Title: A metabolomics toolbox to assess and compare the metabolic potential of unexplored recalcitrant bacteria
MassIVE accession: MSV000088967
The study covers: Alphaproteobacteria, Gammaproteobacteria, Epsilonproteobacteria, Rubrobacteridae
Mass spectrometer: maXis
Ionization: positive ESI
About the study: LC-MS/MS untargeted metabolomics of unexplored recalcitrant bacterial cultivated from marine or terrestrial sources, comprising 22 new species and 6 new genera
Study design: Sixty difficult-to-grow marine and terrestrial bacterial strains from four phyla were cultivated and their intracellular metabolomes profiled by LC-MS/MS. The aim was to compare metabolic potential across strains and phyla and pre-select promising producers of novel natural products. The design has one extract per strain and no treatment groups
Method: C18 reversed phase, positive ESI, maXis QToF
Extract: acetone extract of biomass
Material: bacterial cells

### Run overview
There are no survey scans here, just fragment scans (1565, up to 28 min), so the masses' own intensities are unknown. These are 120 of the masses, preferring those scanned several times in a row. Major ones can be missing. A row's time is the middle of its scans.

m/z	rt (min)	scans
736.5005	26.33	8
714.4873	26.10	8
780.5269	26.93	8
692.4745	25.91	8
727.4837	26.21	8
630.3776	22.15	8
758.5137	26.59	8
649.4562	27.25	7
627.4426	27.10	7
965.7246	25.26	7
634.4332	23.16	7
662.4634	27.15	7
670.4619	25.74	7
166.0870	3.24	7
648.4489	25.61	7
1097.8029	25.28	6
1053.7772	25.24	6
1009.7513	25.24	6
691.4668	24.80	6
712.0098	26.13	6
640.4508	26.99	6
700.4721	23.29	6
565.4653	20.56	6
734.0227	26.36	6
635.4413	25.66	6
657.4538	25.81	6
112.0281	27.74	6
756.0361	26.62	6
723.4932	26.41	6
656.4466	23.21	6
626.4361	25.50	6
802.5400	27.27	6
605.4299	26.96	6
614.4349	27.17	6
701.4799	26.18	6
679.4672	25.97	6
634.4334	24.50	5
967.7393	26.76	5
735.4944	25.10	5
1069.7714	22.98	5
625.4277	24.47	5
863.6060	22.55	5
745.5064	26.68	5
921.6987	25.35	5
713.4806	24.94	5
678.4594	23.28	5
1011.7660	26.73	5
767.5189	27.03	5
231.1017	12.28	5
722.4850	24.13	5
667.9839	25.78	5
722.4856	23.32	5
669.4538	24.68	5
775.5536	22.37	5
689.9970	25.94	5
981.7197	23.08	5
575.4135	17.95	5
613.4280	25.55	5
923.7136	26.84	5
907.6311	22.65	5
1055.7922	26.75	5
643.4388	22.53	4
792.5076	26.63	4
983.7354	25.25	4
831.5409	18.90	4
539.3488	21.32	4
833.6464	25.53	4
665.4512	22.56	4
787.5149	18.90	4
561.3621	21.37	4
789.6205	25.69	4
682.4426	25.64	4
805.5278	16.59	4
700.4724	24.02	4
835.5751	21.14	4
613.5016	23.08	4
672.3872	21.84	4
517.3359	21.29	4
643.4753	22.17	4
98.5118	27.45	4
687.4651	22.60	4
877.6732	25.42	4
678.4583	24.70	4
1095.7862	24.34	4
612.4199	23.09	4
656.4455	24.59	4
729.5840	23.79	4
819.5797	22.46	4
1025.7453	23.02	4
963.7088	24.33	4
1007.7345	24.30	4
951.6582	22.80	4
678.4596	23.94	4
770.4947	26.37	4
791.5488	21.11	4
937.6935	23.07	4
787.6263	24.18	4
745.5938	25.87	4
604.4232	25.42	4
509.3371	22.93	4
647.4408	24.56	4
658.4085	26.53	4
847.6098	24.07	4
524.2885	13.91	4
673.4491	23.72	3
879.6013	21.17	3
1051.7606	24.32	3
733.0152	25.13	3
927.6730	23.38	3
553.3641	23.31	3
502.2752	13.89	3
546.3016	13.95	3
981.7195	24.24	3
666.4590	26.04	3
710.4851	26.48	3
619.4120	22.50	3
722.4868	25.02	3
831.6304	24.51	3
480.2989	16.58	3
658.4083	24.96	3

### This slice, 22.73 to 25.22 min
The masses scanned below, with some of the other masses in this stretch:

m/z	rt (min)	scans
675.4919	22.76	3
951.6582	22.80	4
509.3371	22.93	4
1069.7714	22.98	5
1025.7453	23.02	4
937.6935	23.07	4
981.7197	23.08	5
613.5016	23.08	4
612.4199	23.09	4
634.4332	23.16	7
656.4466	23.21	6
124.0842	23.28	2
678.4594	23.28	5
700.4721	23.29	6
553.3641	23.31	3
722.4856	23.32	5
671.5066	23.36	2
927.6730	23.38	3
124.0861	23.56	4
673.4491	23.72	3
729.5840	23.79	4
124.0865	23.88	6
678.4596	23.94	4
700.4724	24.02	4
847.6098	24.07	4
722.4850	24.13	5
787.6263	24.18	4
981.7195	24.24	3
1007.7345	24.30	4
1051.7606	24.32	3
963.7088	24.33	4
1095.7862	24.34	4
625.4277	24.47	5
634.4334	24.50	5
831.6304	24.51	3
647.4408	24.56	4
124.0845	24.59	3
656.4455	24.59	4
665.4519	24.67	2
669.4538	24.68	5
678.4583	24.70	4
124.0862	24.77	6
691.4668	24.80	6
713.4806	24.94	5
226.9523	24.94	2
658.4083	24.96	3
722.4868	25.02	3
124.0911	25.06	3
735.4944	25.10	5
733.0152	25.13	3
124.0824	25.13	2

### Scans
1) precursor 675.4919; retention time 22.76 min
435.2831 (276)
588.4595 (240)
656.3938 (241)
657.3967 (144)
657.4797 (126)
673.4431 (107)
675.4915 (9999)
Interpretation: C37H68N2NaO7+; most likely C37H68N2O7 as [M+Na]+. No structure assigned. Class: Carboxylic acids and derivatives.
Peak assignments:
657.4797 C37H66N2NaO6+ (H2O lost)
675.4915 C37H68N2NaO7+ (precursor)
Candidates for C37H68N2O7 [M+Na]+, with the chance of each:
CC(C)CCCCCCCC=CCCC(=O)OC(CCCCCCCCCCCC(C)C)CC(=O)NCC(=O)NC(CO)C(=O)O: 45%
CCCCCC=CCCCCCCCC(=O)OC(CCCCCCCC)CCCCCCCC(=O)NCC(=O)NC(CO)C(=O)O: 10%
not listed: 45%

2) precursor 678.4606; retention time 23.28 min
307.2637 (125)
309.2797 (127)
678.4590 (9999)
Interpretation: Best ion formula, uncertain: C39H60N5O5+. A better scan would help confirm this.
Peak assignments:
307.2637 C20H35O2+
309.2797 C20H37O2+
678.4590 C39H60N5O5+ (precursor)

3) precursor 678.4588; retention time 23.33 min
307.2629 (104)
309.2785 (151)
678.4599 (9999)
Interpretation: Best ion formula, uncertain: C39H60N5O5+. A better scan would help confirm this.
Peak assignments:
307.2629 C20H35O2+
309.2785 C20H37O2+
678.4599 C39H60N5O5+ (precursor)

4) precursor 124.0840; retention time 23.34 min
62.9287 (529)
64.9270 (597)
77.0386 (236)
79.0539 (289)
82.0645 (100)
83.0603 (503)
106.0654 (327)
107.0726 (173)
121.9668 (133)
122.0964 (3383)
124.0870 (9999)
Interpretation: Not annotated.

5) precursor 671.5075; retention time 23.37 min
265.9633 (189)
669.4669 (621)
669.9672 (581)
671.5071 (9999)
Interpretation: Reads as inorganic or metal-containing ion.

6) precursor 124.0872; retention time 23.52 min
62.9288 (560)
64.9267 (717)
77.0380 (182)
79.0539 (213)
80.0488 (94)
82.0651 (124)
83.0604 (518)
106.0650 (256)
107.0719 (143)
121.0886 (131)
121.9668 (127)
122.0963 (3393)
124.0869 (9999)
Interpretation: Best ion formula, uncertain: C6H10N3+.

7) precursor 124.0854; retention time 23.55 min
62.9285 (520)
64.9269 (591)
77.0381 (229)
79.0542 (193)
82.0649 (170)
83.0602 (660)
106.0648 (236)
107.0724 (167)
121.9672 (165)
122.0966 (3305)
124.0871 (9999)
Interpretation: By mass alone: 83.0602 C4H7N2+, 82.0649 C5H8N+, 79.0542 C6H7+, 77.0381 C6H5+.

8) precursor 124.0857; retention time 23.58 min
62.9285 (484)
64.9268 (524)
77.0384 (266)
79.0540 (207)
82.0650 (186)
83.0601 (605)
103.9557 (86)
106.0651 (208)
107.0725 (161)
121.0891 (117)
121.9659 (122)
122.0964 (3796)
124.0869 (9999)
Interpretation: By mass alone: 83.0601 C4H7N2+, 79.0540 C6H7+, 77.0384 C6H5+.

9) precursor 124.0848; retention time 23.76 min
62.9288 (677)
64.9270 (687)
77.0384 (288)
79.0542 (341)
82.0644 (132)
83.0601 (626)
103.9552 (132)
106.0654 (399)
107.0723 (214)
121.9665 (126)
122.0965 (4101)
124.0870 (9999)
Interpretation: By mass alone: 83.0601 C4H7N2+, 77.0384 C6H5+.

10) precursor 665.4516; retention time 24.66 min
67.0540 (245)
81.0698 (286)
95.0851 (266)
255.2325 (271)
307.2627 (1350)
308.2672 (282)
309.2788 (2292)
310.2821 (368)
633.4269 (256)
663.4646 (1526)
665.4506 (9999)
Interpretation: Neutral losses: CH4O to 633.4269. By mass alone: 95.0851 C7H11+, 81.0698 C6H9+, 67.0540 C5H7+.

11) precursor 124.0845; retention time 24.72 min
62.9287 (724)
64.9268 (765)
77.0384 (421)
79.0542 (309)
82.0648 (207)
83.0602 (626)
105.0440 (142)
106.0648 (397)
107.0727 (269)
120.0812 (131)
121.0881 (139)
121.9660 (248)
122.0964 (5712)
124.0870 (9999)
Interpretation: No annotation.

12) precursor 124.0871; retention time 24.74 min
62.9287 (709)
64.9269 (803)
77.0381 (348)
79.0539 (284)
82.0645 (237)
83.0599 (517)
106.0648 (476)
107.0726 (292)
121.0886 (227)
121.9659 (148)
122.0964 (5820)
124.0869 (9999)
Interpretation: Best ion formula, uncertain: C6H10N3+.

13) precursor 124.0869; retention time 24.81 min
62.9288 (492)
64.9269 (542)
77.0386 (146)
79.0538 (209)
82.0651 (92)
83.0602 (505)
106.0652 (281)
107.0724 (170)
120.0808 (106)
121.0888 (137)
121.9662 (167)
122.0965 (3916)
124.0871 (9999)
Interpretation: Best ion formula, uncertain: C6H10N3+.

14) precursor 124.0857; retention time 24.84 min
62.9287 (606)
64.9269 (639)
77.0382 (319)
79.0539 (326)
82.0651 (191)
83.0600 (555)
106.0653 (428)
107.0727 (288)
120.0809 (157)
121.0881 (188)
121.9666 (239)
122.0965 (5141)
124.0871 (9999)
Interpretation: By mass alone: 83.0600 C4H7N2+, 79.0539 C6H7+, 77.0382 C6H5+.

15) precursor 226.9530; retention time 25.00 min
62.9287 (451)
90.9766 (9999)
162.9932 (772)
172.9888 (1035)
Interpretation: Reads as salt cluster ion. A better scan would help confirm this.

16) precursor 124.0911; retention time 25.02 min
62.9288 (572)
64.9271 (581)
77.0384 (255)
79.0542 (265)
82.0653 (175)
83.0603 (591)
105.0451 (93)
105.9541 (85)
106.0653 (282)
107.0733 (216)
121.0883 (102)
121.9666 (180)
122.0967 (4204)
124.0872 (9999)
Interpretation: Unknown.

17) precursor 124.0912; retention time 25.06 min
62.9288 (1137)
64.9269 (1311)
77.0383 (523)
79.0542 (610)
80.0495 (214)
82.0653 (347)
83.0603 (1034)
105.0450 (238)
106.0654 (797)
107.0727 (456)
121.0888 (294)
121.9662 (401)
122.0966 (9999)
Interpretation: Unknown.

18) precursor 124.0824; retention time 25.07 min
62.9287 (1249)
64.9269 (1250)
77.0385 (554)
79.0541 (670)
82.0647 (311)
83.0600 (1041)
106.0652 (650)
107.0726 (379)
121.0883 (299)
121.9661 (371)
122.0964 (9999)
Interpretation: No annotation.

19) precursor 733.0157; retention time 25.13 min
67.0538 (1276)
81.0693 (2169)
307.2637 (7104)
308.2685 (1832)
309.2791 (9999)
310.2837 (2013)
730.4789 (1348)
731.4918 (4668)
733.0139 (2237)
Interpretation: By mass alone: 81.0693 C6H9+, 67.0538 C5H7+.

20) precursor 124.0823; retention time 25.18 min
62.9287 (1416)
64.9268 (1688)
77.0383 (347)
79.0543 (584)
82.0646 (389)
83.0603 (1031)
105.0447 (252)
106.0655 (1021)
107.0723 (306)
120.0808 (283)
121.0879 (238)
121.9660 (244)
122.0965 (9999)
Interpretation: Not annotated.

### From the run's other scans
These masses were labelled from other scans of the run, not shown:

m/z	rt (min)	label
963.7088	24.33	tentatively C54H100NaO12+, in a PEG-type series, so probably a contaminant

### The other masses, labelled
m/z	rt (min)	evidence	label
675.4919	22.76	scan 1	probably C37H68N2O7 [M+Na]+
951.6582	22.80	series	likely an ethoxylated polymer, one of a series with steps of C2H4O
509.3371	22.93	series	likely an ethoxylated polymer, one of a series with steps of C2H4O
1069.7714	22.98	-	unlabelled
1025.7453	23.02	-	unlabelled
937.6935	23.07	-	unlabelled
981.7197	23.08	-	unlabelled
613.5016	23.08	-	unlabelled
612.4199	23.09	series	likely an ethoxylated polymer, one of a series with steps of C2H4O
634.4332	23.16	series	likely an ethoxylated polymer, one of a series with steps of C2H4O
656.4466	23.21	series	likely an ethoxylated polymer, one of a series with steps of C2H4O
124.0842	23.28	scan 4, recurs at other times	unlabelled (perhaps background, or a peak's tail)
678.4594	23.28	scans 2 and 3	tentatively C39H60N5O5+
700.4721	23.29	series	likely an ethoxylated polymer, one of a series with steps of C2H4O
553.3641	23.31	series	likely an ethoxylated polymer, one of a series with steps of C2H4O
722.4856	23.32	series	likely an ethoxylated polymer, one of a series with steps of C2H4O
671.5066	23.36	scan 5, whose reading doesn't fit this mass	unlabelled
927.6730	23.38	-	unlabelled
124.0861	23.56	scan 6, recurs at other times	tentatively C6H10N3+ (perhaps background, or a peak's tail)
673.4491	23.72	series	likely an ethoxylated polymer, one of a series with steps of C2H4O
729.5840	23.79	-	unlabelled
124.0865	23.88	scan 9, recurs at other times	unlabelled (perhaps background, or a peak's tail)
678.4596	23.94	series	likely an ethoxylated polymer, one of a series with steps of C2H4O
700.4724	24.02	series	likely an ethoxylated polymer, one of a series with steps of C2H4O
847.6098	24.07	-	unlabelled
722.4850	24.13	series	likely an ethoxylated polymer, one of a series with steps of C2H4O
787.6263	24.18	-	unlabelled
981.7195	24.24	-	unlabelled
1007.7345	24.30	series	likely an ethoxylated polymer, one of a series with steps of C2H4O
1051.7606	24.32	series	likely an ethoxylated polymer, one of a series with steps of C2H4O
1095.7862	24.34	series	likely an ethoxylated polymer, one of a series with steps of C2H4O
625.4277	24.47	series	likely an ethoxylated polymer, one of a series with steps of C2H4O
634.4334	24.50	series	likely an ethoxylated polymer, one of a series with steps of C2H4O
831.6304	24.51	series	likely an ethoxylated polymer, one of a series with steps of C2H4O
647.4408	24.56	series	likely an ethoxylated polymer, one of a series with steps of C2H4O
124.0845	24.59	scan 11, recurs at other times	unlabelled (perhaps background, or a peak's tail)
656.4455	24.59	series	likely an ethoxylated polymer, one of a series with steps of C2H4O
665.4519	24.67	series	likely an ethoxylated polymer, one of a series with steps of C2H4O
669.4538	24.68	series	likely an ethoxylated polymer, one of a series with steps of C2H4O
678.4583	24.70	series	likely an ethoxylated polymer, one of a series with steps of C2H4O
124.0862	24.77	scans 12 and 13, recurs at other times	tentatively C6H10N3+ (perhaps background, or a peak's tail)
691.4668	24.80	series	likely an ethoxylated polymer, one of a series with steps of C2H4O
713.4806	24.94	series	likely an ethoxylated polymer, one of a series with steps of C2H4O
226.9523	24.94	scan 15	probably a salt cluster ion
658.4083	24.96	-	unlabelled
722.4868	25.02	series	likely an ethoxylated polymer, one of a series with steps of C2H4O
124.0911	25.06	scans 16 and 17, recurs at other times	unlabelled (perhaps background, or a peak's tail)
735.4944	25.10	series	likely an ethoxylated polymer, one of a series with steps of C2H4O
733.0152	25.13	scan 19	unlabelled
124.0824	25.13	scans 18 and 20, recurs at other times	unlabelled (perhaps background, or a peak's tail)